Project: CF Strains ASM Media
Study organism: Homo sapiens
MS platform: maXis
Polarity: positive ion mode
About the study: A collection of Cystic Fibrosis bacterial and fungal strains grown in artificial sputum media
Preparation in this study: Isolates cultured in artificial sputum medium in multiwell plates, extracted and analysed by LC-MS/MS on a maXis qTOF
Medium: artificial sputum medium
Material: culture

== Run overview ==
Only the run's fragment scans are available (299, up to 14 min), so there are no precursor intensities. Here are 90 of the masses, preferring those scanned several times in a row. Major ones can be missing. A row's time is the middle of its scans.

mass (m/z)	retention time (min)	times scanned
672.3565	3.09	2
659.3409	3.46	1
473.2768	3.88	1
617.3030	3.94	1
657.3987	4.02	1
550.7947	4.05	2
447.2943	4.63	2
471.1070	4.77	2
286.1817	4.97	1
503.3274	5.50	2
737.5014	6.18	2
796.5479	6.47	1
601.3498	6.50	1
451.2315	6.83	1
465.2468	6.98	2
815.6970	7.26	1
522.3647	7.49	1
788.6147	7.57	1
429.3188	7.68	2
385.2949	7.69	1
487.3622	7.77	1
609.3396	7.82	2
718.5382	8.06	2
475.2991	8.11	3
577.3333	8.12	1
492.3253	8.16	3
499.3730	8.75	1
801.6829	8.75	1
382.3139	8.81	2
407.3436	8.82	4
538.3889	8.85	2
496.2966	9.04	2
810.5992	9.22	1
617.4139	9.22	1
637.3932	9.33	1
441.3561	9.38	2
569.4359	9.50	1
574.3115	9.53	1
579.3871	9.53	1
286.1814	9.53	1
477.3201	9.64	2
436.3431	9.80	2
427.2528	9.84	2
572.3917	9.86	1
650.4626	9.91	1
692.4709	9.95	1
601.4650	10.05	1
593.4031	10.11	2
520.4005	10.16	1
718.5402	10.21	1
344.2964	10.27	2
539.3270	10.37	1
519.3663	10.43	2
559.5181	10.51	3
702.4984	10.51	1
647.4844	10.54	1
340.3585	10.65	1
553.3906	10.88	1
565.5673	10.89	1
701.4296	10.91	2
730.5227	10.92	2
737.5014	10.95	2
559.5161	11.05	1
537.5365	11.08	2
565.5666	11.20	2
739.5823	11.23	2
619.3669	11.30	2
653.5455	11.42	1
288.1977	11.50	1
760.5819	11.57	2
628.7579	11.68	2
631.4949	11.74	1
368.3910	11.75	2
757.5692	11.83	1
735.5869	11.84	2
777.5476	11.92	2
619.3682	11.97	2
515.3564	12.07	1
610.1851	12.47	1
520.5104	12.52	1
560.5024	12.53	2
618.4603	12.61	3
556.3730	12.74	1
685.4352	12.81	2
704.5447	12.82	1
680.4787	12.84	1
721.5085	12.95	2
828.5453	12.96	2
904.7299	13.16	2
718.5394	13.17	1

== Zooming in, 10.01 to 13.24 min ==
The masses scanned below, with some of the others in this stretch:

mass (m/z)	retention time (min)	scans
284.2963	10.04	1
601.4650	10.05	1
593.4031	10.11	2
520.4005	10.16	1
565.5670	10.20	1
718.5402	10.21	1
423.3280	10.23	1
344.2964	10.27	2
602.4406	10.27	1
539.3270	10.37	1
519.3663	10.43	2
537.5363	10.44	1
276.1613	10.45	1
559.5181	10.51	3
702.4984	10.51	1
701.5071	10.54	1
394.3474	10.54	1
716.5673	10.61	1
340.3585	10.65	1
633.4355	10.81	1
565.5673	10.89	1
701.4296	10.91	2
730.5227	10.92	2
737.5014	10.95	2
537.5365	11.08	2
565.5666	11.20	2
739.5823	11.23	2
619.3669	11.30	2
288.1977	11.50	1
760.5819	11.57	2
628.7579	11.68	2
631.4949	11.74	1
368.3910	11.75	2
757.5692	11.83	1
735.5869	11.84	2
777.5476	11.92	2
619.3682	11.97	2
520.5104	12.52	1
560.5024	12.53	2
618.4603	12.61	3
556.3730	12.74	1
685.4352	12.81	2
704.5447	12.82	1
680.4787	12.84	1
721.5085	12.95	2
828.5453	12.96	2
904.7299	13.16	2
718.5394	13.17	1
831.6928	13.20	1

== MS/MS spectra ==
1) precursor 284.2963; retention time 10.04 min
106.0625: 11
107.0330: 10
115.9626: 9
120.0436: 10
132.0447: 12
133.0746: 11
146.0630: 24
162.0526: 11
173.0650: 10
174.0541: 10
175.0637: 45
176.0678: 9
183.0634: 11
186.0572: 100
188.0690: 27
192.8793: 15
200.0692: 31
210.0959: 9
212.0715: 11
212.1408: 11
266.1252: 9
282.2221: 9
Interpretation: Ion formula probably C18H38NO+. This scan alone may not settle the call. Much of the strong signal is not assigned to this ion.

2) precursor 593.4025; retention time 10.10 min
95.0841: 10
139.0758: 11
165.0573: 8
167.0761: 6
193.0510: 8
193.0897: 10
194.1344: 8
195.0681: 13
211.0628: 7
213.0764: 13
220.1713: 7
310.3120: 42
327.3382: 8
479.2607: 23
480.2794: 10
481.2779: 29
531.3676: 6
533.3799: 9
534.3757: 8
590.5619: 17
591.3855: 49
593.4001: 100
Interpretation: Composition C32H58NaO8+; not identified further. This scan alone may not settle the call.

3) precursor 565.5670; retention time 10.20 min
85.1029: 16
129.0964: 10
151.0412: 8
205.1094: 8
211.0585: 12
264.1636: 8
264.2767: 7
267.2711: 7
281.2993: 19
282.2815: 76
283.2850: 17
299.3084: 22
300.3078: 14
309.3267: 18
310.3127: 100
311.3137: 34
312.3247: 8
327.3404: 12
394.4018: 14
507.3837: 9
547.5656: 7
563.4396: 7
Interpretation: Ion formula probably C36H73N2O2+. Confidence 0.57.
Structure candidates for C36H72N2O2 [M+H]+, most likely first: N-[2-(hexadecanoylamino)ethyl]octadecanamide, CCCCCCCCCCCCCCCCCC(=O)NCCNC(=O)CCCCCCCCCCCCCCC 0.29 | N-[4-(hexadecanoylamino)butyl]hexadecanamide, CCCCCCCCCCCCCCCC(=O)NCCCCNC(=O)CCCCCCCCCCCCCCC 0.07 | none of these 0.64
Peak formulas, by exact mass: 282.2815 C18H36NO+ | 299.3084 C18H39N2O+ | 309.3267 C20H41N2+ | 310.3127 C20H40NO+ | 312.3247 C20H42NO+ | 394.4018 C26H52NO+

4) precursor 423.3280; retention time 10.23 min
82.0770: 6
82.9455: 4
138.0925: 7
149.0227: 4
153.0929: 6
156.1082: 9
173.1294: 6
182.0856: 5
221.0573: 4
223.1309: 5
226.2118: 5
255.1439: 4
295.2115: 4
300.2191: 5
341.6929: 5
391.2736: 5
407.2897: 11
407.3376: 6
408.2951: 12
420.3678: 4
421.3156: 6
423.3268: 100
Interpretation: Low-mass fragments fit 138.0925 C8H12NO+.

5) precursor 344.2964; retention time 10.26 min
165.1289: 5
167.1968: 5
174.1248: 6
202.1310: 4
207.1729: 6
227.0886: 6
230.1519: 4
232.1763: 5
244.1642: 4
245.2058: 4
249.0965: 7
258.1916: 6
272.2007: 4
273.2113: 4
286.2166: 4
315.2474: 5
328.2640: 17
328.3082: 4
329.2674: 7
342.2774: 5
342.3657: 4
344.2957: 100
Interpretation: Ion formula probably C23H38NO+. This scan alone may not settle the call.

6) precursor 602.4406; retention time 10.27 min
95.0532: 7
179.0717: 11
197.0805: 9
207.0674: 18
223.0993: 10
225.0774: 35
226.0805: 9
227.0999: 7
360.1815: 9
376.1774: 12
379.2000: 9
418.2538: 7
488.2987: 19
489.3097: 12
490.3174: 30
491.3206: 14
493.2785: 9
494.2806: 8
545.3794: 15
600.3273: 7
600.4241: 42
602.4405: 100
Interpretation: Formula candidates: C36H60NO6+ 0.34.

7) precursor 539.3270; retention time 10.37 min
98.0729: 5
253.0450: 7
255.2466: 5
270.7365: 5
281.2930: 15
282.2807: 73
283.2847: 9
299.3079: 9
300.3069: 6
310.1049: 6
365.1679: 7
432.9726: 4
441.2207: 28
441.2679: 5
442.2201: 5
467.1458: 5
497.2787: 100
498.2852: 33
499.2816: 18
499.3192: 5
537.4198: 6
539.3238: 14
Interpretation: Ion formula probably C31H49NaO4P+. This ion alone may not settle the call.

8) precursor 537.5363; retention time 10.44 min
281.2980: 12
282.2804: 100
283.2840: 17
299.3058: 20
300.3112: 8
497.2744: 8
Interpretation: [M+H]+ of C34H68N2O2; a weak lead is N-[2-(hexadecanoylamino)ethyl]hexadecanamide, CCCCCCCCCCCCCCCC(=O)NCCNC(=O)CCCCCCCCCCCCCCC or something close to it. This scan alone may not settle the call. Confidence 0.56.
Peak formulas, by exact mass: 282.2804 C18H36NO+ | 299.3058 C18H39N2O+

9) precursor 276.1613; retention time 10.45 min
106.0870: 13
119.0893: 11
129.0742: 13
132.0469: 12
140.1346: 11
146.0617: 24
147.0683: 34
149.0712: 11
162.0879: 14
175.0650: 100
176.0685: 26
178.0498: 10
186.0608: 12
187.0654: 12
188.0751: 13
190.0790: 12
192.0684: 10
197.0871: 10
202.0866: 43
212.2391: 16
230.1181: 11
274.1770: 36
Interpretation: Composition C16H22NO3+; not identified further. This scan alone may not settle the call. Much of the strong signal is not assigned to this ion.

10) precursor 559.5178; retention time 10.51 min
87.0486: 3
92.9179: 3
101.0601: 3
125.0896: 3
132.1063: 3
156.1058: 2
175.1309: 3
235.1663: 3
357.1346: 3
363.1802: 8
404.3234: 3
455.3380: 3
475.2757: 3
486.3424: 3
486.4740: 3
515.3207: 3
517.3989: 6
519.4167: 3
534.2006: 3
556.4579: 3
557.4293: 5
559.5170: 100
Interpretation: Appears at about the same time as scan 8, and the two masses fit one molecule, C34H68N2O2, as [M+H]+ there and [M+Na]+ here. The ion is then C34H68N2NaO2+.

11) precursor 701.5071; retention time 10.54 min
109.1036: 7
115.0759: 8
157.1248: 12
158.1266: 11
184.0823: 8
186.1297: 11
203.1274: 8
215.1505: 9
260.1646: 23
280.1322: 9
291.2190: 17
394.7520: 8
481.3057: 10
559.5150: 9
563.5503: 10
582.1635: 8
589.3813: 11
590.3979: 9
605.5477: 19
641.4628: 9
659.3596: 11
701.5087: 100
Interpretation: Ion formula probably C39H74O8P+. This ion alone may not settle the call.

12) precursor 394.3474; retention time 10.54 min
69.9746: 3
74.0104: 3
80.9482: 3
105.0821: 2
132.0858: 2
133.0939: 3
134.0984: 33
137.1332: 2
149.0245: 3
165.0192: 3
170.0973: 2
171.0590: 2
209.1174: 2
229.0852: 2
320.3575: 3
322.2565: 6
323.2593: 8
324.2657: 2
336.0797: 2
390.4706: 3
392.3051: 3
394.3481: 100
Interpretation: C28H44N+; most likely C28H43N as [M+H]+. No structure assigned.

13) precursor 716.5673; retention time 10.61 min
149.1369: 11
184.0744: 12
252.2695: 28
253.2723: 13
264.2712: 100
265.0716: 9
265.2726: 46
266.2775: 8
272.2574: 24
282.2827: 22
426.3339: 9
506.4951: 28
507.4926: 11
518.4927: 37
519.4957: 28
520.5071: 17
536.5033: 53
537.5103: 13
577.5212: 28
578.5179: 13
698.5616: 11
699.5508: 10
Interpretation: Composition C40H78NO9+; not identified further. Confidence 1.00. Class: Sphingolipids.
Peak formulas, by exact mass: 252.2695 C17H34N+ | 265.0716 C13H13O6+ | 272.2574 C16H34NO2+ | 506.4951 C33H64NO2+ | 507.4926 C37H63+ | 518.4927 C34H64NO2+ | 519.4957 C38H63+ | 520.5071 C34H66NO2+ | 536.5033 C34H66NO3+ | 577.5212 C37H69O4+ | 578.5179 C36H68NO4+ | 698.5616 C40H76NO8+ (H2O lost)

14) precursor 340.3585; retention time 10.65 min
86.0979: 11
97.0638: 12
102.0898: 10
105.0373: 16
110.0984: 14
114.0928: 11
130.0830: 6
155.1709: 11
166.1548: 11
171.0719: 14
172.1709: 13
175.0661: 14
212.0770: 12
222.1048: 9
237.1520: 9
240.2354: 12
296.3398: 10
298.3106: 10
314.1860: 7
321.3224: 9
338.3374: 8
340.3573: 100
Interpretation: Ion formula probably C22H46NO+. This scan alone may not settle the call.

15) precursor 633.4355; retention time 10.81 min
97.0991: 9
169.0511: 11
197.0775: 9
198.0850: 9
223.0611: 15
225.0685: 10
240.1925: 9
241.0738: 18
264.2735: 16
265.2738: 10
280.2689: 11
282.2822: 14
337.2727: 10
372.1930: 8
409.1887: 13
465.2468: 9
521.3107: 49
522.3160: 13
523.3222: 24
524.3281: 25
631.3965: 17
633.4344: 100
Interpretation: No annotation.

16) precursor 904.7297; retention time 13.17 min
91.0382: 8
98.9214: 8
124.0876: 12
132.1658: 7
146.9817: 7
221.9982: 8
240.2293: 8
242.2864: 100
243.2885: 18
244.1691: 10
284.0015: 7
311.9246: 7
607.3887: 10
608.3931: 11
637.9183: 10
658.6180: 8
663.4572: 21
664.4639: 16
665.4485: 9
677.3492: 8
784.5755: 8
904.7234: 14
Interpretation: Low-mass fragments fit 91.0382 C3H7O3+.

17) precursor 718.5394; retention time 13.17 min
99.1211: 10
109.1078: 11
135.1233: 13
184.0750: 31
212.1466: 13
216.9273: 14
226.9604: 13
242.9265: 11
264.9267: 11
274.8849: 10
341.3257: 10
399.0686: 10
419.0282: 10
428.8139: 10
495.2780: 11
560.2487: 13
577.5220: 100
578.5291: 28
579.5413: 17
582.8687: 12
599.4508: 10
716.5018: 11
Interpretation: Composition C39H77NO8P+; not identified further.

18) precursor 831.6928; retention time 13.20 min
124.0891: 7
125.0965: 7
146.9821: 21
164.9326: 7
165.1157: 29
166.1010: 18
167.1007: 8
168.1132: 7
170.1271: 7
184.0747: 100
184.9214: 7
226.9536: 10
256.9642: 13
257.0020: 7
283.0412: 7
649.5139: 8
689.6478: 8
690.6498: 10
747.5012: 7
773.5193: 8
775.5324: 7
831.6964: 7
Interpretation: Ion formula probably C47H96N2O7P+.
Peak formulas, by exact mass: 125.0965 C8H13O+ | 649.5139 C36H74O7P+ | 690.6498 C41H89NO4P+ | 831.6964 precursor

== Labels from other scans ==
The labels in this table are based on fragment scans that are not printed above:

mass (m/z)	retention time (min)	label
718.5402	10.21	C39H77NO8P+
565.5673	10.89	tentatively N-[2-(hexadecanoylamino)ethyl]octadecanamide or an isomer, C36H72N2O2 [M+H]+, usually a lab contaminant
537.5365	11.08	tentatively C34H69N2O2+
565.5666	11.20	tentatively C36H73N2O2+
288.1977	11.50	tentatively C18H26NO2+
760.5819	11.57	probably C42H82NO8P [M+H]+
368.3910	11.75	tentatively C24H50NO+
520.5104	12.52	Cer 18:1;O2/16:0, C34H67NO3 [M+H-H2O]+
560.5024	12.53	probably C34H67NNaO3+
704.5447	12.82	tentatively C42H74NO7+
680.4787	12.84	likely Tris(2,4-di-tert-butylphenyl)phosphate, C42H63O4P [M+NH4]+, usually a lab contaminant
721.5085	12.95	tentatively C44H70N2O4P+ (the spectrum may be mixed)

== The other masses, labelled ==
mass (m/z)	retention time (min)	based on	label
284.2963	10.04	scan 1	tentatively C18H38NO+ (the spectrum may be mixed)
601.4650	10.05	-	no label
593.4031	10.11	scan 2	probably C32H58NaO8+
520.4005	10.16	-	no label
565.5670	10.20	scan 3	tentatively C36H73N2O2+
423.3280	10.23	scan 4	no label
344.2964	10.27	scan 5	tentatively C23H38NO+
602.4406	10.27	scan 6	no label
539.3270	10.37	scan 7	tentatively C31H49NaO4P+
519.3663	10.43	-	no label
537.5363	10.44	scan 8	tentatively N-[2-(hexadecanoylamino)ethyl]hexadecanamide or an isomer, C34H68N2O2 [M+H]+, usually a lab contaminant
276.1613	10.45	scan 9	probably C16H22NO3+ (the spectrum may be mixed)
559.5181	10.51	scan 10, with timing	probably [M+Na]+ of the molecule that gives 537.5363 (tentatively N-[2-(hexadecanoylamino)ethyl]hexadecanamide or an isomer), usually a lab contaminant
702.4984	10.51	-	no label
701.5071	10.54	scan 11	tentatively C39H74O8P+
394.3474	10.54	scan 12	probably C28H43N [M+H]+
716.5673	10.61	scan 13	C40H78NO9+
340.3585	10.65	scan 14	tentatively C22H46NO+
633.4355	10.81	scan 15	no label
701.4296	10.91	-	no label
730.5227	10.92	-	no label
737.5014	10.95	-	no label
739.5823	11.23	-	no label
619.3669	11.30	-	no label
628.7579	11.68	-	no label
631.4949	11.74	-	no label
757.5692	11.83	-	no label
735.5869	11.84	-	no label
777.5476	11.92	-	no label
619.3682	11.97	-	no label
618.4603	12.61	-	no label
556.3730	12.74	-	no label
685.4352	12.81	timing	probably [M+Na]+ of the molecule that gives 680.4787 (likely Tris(2,4-di-tert-butylphenyl)phosphate), usually a lab contaminant
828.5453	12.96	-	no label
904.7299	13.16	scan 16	no label
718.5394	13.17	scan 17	probably C39H77NO8P+
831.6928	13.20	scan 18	tentatively C47H96N2O7P+

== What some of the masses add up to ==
- At 10.44 min, 2 masses probably come from one molecule, tentatively N-[2-(hexadecanoylamino)ethyl]hexadecanamide or an isomer (C34H68N2O2), usually a lab contaminant: 537.5363 [M+H]+ and 559.5181 [M+Na]+.
- At 12.84 min, 2 masses probably come from one molecule, likely Tris(2,4-di-tert-butylphenyl)phosphate (C42H63O4P), usually a lab contaminant: 680.4787 [M+NH4]+ and 685.4352 [M+Na]+.